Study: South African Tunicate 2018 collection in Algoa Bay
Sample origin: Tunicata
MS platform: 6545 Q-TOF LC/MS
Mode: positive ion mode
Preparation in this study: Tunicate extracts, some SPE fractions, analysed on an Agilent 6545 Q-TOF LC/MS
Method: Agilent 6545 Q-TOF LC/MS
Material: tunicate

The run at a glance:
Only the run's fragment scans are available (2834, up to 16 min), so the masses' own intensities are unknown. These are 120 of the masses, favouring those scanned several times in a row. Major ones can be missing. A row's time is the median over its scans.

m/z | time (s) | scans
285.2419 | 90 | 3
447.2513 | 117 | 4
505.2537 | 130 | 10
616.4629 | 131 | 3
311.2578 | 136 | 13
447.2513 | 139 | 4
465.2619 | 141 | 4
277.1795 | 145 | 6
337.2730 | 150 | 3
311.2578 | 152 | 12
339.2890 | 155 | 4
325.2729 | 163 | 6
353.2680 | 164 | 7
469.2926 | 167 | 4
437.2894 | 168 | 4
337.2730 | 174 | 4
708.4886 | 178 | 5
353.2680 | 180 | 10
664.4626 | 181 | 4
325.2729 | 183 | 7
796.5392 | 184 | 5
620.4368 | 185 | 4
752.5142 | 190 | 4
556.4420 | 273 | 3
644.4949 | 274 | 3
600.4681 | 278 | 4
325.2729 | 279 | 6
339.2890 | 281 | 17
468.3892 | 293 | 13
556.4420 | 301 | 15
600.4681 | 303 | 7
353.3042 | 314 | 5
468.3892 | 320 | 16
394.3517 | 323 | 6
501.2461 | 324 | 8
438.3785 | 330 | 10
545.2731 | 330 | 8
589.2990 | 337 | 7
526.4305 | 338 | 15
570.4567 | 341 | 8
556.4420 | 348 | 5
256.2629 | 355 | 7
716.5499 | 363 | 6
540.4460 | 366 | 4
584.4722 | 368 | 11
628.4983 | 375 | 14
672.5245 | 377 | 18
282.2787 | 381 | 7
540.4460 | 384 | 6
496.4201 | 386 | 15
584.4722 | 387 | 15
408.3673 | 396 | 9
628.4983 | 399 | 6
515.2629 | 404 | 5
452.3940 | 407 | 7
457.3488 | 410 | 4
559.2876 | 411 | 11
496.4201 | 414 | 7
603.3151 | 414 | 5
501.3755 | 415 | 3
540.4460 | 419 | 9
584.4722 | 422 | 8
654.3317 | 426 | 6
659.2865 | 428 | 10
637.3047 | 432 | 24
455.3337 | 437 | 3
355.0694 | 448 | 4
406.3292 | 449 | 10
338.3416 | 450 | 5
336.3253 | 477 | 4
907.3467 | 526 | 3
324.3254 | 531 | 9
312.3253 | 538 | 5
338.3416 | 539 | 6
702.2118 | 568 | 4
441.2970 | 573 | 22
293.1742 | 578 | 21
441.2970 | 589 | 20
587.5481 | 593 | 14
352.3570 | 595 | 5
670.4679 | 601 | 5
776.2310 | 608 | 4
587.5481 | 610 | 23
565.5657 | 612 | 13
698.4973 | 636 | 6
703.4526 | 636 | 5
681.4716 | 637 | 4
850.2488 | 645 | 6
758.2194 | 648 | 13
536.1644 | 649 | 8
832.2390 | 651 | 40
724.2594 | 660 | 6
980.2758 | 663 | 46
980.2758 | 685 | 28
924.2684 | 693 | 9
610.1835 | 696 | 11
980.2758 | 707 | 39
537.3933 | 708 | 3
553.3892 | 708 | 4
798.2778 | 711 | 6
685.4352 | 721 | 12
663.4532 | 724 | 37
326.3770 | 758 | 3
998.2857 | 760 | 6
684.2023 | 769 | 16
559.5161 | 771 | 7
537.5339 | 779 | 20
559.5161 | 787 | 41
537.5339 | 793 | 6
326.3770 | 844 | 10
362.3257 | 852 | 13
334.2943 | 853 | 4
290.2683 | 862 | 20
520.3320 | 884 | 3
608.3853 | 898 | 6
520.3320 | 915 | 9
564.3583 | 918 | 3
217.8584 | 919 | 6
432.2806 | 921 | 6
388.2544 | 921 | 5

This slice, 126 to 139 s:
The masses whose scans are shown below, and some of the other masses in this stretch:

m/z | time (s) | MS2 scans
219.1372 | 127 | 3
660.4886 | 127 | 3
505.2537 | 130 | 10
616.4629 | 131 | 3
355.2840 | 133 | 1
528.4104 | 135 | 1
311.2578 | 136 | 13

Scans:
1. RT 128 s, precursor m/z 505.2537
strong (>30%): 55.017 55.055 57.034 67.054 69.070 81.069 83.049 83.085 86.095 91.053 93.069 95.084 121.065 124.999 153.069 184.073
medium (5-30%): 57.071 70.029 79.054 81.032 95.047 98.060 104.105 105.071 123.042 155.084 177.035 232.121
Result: By mass alone: 121.065 C8H9O+, 93.069 C7H9+, 91.053 C7H7+, 83.085 C6H11+, 83.049 C5H7O+, 79.054 C6H7+, 70.029 C3H4NO+, 69.070 C5H9+, 67.054 C5H7+, 57.034 C3H5O+, 55.055 C4H7+, 55.017 C3H3O+. Often a marker: 91.053 (benzyl or tropylium); isomers are possible.

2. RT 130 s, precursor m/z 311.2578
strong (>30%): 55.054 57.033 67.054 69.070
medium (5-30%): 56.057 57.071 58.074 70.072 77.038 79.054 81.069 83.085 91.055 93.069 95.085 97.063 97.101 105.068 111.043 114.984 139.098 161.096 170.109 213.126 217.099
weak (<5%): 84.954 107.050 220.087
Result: Ion C19H35O3+, likely [M+H]+ of C19H34O3; structure open. Confidence 0.78.
Peak assignments: 161.096: C11H13O+; 107.050: C7H7O+; 97.101: C7H13+; 95.085: C7H11+; 93.069: C7H9+; 91.055: C7H7+; 83.085: C6H11+; 79.054: C6H7+; 77.038: C6H5+; 69.070: C5H9+; 67.054: C5H7+; 57.071: C4H9+; 57.033: C3H5O+; 55.054: C4H7+

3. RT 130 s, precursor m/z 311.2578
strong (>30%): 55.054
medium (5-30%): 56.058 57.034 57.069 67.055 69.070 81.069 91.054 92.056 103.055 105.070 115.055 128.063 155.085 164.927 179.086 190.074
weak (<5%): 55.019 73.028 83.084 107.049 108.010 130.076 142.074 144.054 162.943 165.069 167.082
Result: Ion C19H35O3+, likely [M+H]+ of C19H34O3; structure open. Confidence 0.79.
Peak assignments: 115.055: C9H7+; 107.049: C7H7O+; 105.070: C8H9+; 103.055: C8H7+; 91.054: C7H7+; 81.069: C6H9+; 73.028: C3H5O2+; 69.070: C5H9+; 57.069: C4H9+; 57.034: C3H5O+; 55.054: C4H7+

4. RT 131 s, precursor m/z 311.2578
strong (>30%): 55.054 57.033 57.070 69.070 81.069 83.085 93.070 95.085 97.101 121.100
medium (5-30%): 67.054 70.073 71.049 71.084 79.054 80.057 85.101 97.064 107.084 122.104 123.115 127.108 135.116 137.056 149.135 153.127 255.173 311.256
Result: The ion is C19H35O3+. Confidence 1.00. Class: Glycerolipids.
Peak assignments: 311.256: precursor; 153.127: C10H17O+; 121.100: C9H13+; 97.101: C7H13+; 97.064: C6H9O+; 95.085: C7H11+; 93.070: C7H9+; 85.101: C6H13+; 83.085: C6H11+; 81.069: C6H9+; 79.054: C6H7+; 71.049: C4H7O+; 69.070: C5H9+; 67.054: C5H7+; 57.070: C4H9+; 57.033: C3H5O+; 55.054: C4H7+

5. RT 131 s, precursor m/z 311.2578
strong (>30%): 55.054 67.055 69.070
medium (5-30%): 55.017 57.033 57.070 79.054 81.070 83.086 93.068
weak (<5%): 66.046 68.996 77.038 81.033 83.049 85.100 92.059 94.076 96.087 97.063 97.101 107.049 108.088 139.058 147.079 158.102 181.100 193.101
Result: The ion is C19H35O3+. A better scan would help confirm this. Confidence 0.98.
Peak assignments: 107.049: C7H7O+; 97.101: C7H13+; 83.086: C6H11+; 83.049: C5H7O+; 81.070: C6H9+; 81.033: C5H5O+; 79.054: C6H7+; 77.038: C6H5+; 69.070: C5H9+; 67.055: C5H7+; 57.070: C4H9+; 57.033: C3H5O+; 55.054: C4H7+

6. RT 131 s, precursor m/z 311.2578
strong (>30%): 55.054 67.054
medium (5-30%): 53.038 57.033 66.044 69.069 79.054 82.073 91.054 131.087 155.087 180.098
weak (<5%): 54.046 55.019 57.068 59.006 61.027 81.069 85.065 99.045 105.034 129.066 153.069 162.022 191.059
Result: Ion C19H35O3+, likely [M+H]+ of C19H34O3; structure open. Confidence 0.79.
Peak assignments: 105.034: C7H5O+; 91.054: C7H7+; 85.065: C5H9O+; 81.069: C6H9+; 79.054: C6H7+; 69.069: C5H9+; 67.054: C5H7+; 57.033: C3H5O+; 55.054: C4H7+; 53.038: C4H5+

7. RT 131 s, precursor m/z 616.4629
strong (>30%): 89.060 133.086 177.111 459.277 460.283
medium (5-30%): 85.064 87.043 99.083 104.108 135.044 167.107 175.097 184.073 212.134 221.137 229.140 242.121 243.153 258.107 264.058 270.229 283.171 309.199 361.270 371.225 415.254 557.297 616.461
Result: Tentative composition C30H66NO11+. Confidence 0.78.
Peak assignments: 616.461: precursor; 459.277: C20H43O11+; 415.254: C18H39O10+; 283.171: C19H23O2+; 221.137: C10H21O5+; 177.111: C8H17O4+; 175.097: C8H15O4+; 167.107: C10H15O2+; 135.044: C8H7O2+; 133.086: C6H13O3+; 89.060: C4H9O2+; 85.064: C5H9O+
Structure candidates for C30H62O11 [M+NH4]+, most likely first: CCCCCCCCCCOCCOCCOCCOCCOCCOCCOCCOCCOCCOCCO: 29%; CCCCCCC(CCC)OCCOCCOCCOCCOCCOCCOCCOCCOCCOCCO: 4%; CCCCCCCCCCCCOOCCOCCOCCOCCOCCOCCOCCOCCOCCO: 3%; something else: 64%

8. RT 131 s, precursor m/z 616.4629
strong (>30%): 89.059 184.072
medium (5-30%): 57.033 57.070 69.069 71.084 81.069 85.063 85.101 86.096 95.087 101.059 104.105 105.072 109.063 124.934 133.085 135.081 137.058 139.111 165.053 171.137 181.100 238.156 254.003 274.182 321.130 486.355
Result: By mass alone: 135.081 C9H11O+, 89.059 C4H9O2+, 86.096 C5H12N+, 85.101 C6H13+, 81.069 C6H9+, 57.070 C4H9+, 57.033 C3H5O+. Often a marker: 89.059 (polyethylene glycol unit); isomers are possible.

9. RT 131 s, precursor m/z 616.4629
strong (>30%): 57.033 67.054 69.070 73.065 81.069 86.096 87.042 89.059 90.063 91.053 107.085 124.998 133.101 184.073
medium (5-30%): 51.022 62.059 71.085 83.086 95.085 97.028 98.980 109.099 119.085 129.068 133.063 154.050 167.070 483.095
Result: By mass alone: 133.101 C10H13+, 119.085 C9H11+, 107.085 C8H11+, 95.085 C7H11+, 89.059 C4H9O2+, 86.096 C5H12N+, 83.086 C6H11+, 81.069 C6H9+, 69.070 C5H9+, 67.054 C5H7+, 57.033 C3H5O+. Often a marker: 89.059 (polyethylene glycol unit); isomers are possible.

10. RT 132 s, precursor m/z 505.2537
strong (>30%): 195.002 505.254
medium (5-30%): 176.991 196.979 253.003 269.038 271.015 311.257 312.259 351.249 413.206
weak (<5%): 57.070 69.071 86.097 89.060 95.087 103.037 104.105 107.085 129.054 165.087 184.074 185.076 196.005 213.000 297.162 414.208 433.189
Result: Likely the lipid LPG 16:1 (C22H43O9P, [M+Na]+). Confidence 0.74.
Peak assignments: 505.254: precursor; 351.249: C19H36NaO4+; 195.002: C3H9NaO6P+; 176.991: C3H7NaO5P+; 129.054: C6H9O3+; 107.085: C8H11+; 89.060: C4H9O2+; 57.070: C4H9+

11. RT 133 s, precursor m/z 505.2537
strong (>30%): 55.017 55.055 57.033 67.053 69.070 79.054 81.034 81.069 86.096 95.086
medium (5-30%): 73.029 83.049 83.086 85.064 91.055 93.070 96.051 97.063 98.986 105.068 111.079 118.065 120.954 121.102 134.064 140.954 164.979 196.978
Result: By mass alone: 121.102 C9H13+, 118.065 C8H8N+, 95.086 C7H11+, 93.070 C7H9+, 86.096 C5H12N+, 83.086 C6H11+, 81.069 C6H9+, 81.034 C5H5O+, 79.054 C6H7+, 73.029 C3H5O2+, 69.070 C5H9+, 67.053 C5H7+, 57.033 C3H5O+, 55.055 C4H7+.

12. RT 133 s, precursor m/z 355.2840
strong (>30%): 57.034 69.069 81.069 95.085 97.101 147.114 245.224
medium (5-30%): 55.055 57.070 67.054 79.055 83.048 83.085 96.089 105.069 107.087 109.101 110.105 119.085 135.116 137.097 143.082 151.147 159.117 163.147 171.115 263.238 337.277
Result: The ion is C21H39O4+. Confidence 0.99.
Peak assignments: 263.238: C18H31O+ loss of C3H8O3; 163.147: C12H19+; 159.117: C12H15+; 135.116: C10H15+; 119.085: C9H11+; 109.101: C8H13+; 105.069: C8H9+; 97.101: C7H13+; 95.085: C7H11+; 83.085: C6H11+; 83.048: C5H7O+; 81.069: C6H9+; 69.069: C5H9+; 67.054: C5H7+; 57.070: C4H9+; 57.034: C3H5O+; 55.055: C4H7+

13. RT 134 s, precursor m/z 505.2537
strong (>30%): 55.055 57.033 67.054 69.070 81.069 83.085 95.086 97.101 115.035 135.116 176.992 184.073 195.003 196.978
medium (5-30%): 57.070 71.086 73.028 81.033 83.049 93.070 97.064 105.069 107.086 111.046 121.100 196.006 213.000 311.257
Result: By mass alone: 135.116 C10H15+, 107.086 C8H11+, 105.069 C8H9+, 97.101 C7H13+, 93.070 C7H9+, 83.085 C6H11+, 81.069 C6H9+, 73.028 C3H5O2+, 71.086 C5H11+, 69.070 C5H9+, 67.054 C5H7+, 57.070 C4H9+, 57.033 C3H5O+, 55.055 C4H7+.

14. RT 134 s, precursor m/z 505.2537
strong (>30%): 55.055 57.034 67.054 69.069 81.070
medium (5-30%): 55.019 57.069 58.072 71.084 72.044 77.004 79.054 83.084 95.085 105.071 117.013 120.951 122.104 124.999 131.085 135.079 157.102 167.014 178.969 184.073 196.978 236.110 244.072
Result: Tentatively the lipid LPG 16:1 (C22H43O9P, [M+Na]+). A better scan would help confirm this. Confidence 0.69.
Peak assignments: 135.079: C7H12NaO+; 131.085: C10H11+; 95.085: C7H11+; 81.070: C6H9+; 79.054: C6H7+; 67.054: C5H7+; 57.069: C4H9+; 57.034: C3H5O+; 55.055: C4H7+; 55.019: C3H3O+

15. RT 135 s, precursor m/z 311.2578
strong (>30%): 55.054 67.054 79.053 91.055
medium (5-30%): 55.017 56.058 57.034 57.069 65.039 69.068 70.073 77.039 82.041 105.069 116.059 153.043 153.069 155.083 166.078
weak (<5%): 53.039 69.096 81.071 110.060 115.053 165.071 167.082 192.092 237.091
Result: Ion C19H35O3+, likely [M+H]+ of C19H34O3; structure open. Confidence 0.79.
Peak assignments: 91.055: C7H7+; 79.053: C6H7+; 77.039: C6H5+; 67.054: C5H7+; 65.039: C5H5+; 57.069: C4H9+; 57.034: C3H5O+; 55.054: C4H7+; 55.017: C3H3O+

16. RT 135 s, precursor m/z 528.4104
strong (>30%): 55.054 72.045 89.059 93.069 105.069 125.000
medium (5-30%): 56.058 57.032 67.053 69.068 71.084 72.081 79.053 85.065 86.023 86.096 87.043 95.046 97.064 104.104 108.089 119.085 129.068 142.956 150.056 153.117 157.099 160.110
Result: Tentative composition C26H58NO9+. Confidence 0.57.
Peak assignments: 119.085: C9H11+; 105.069: C8H9+; 97.064: C6H9O+; 89.059: C4H9O2+; 87.043: C4H7O2+; 85.065: C5H9O+; 79.053: C6H7+; 67.053: C5H7+; 55.054: C4H7+

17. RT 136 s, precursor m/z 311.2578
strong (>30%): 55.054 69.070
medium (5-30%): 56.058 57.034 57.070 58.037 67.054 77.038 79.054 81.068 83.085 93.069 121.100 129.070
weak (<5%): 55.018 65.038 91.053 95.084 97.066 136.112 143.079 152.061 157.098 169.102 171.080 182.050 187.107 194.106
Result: Ion C19H35O3+, likely [M+H]+ of C19H34O3; structure open. Confidence 0.80.
Peak assignments: 129.070: C10H9+; 83.085: C6H11+; 79.054: C6H7+; 77.038: C6H5+; 69.070: C5H9+; 67.054: C5H7+; 65.038: C5H5+; 57.070: C4H9+; 57.034: C3H5O+; 55.054: C4H7+; 55.018: C3H3O+

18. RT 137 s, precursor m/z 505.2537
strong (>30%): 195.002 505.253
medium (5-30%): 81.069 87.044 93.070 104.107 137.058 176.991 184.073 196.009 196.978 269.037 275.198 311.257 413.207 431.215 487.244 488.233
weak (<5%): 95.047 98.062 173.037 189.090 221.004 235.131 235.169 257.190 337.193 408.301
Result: Likely the lipid LPG 16:1 (C22H43O9P, [M+Na]+). Confidence 0.74.
Peak assignments: 505.253: precursor; 487.244: C22H41NaO8P+ loss of H2O; 431.215: C19H37NaO7P+ loss of C3H6O2; 337.193: C19H30O3P+; 311.257: C19H35O3+; 275.198: C16H28NaO2+; 257.190: C18H25O+; 235.169: C15H23O2+; 235.131: C12H20NaO3+; 195.002: C3H9NaO6P+; 189.090: C12H13O2+; 137.058: C6H10NaO2+; 95.047: C4H8NaO+; 93.070: C7H9+; 87.044: C4H7O2+; 81.069: C6H9+

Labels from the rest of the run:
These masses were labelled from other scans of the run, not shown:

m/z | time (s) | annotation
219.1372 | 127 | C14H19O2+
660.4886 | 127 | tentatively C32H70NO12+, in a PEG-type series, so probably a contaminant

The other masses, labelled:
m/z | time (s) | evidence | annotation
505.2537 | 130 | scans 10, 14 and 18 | likely LPG 16:1, C22H43O9P [M+Na]+
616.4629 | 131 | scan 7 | tentatively C30H66NO11+, in a PEG-type series, so probably a contaminant
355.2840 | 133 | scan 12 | C21H39O4+
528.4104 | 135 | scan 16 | tentatively C26H58NO9+, in a PEG-type series, so probably a contaminant
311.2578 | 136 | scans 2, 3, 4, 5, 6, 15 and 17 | probably C19H34O3 [M+H]+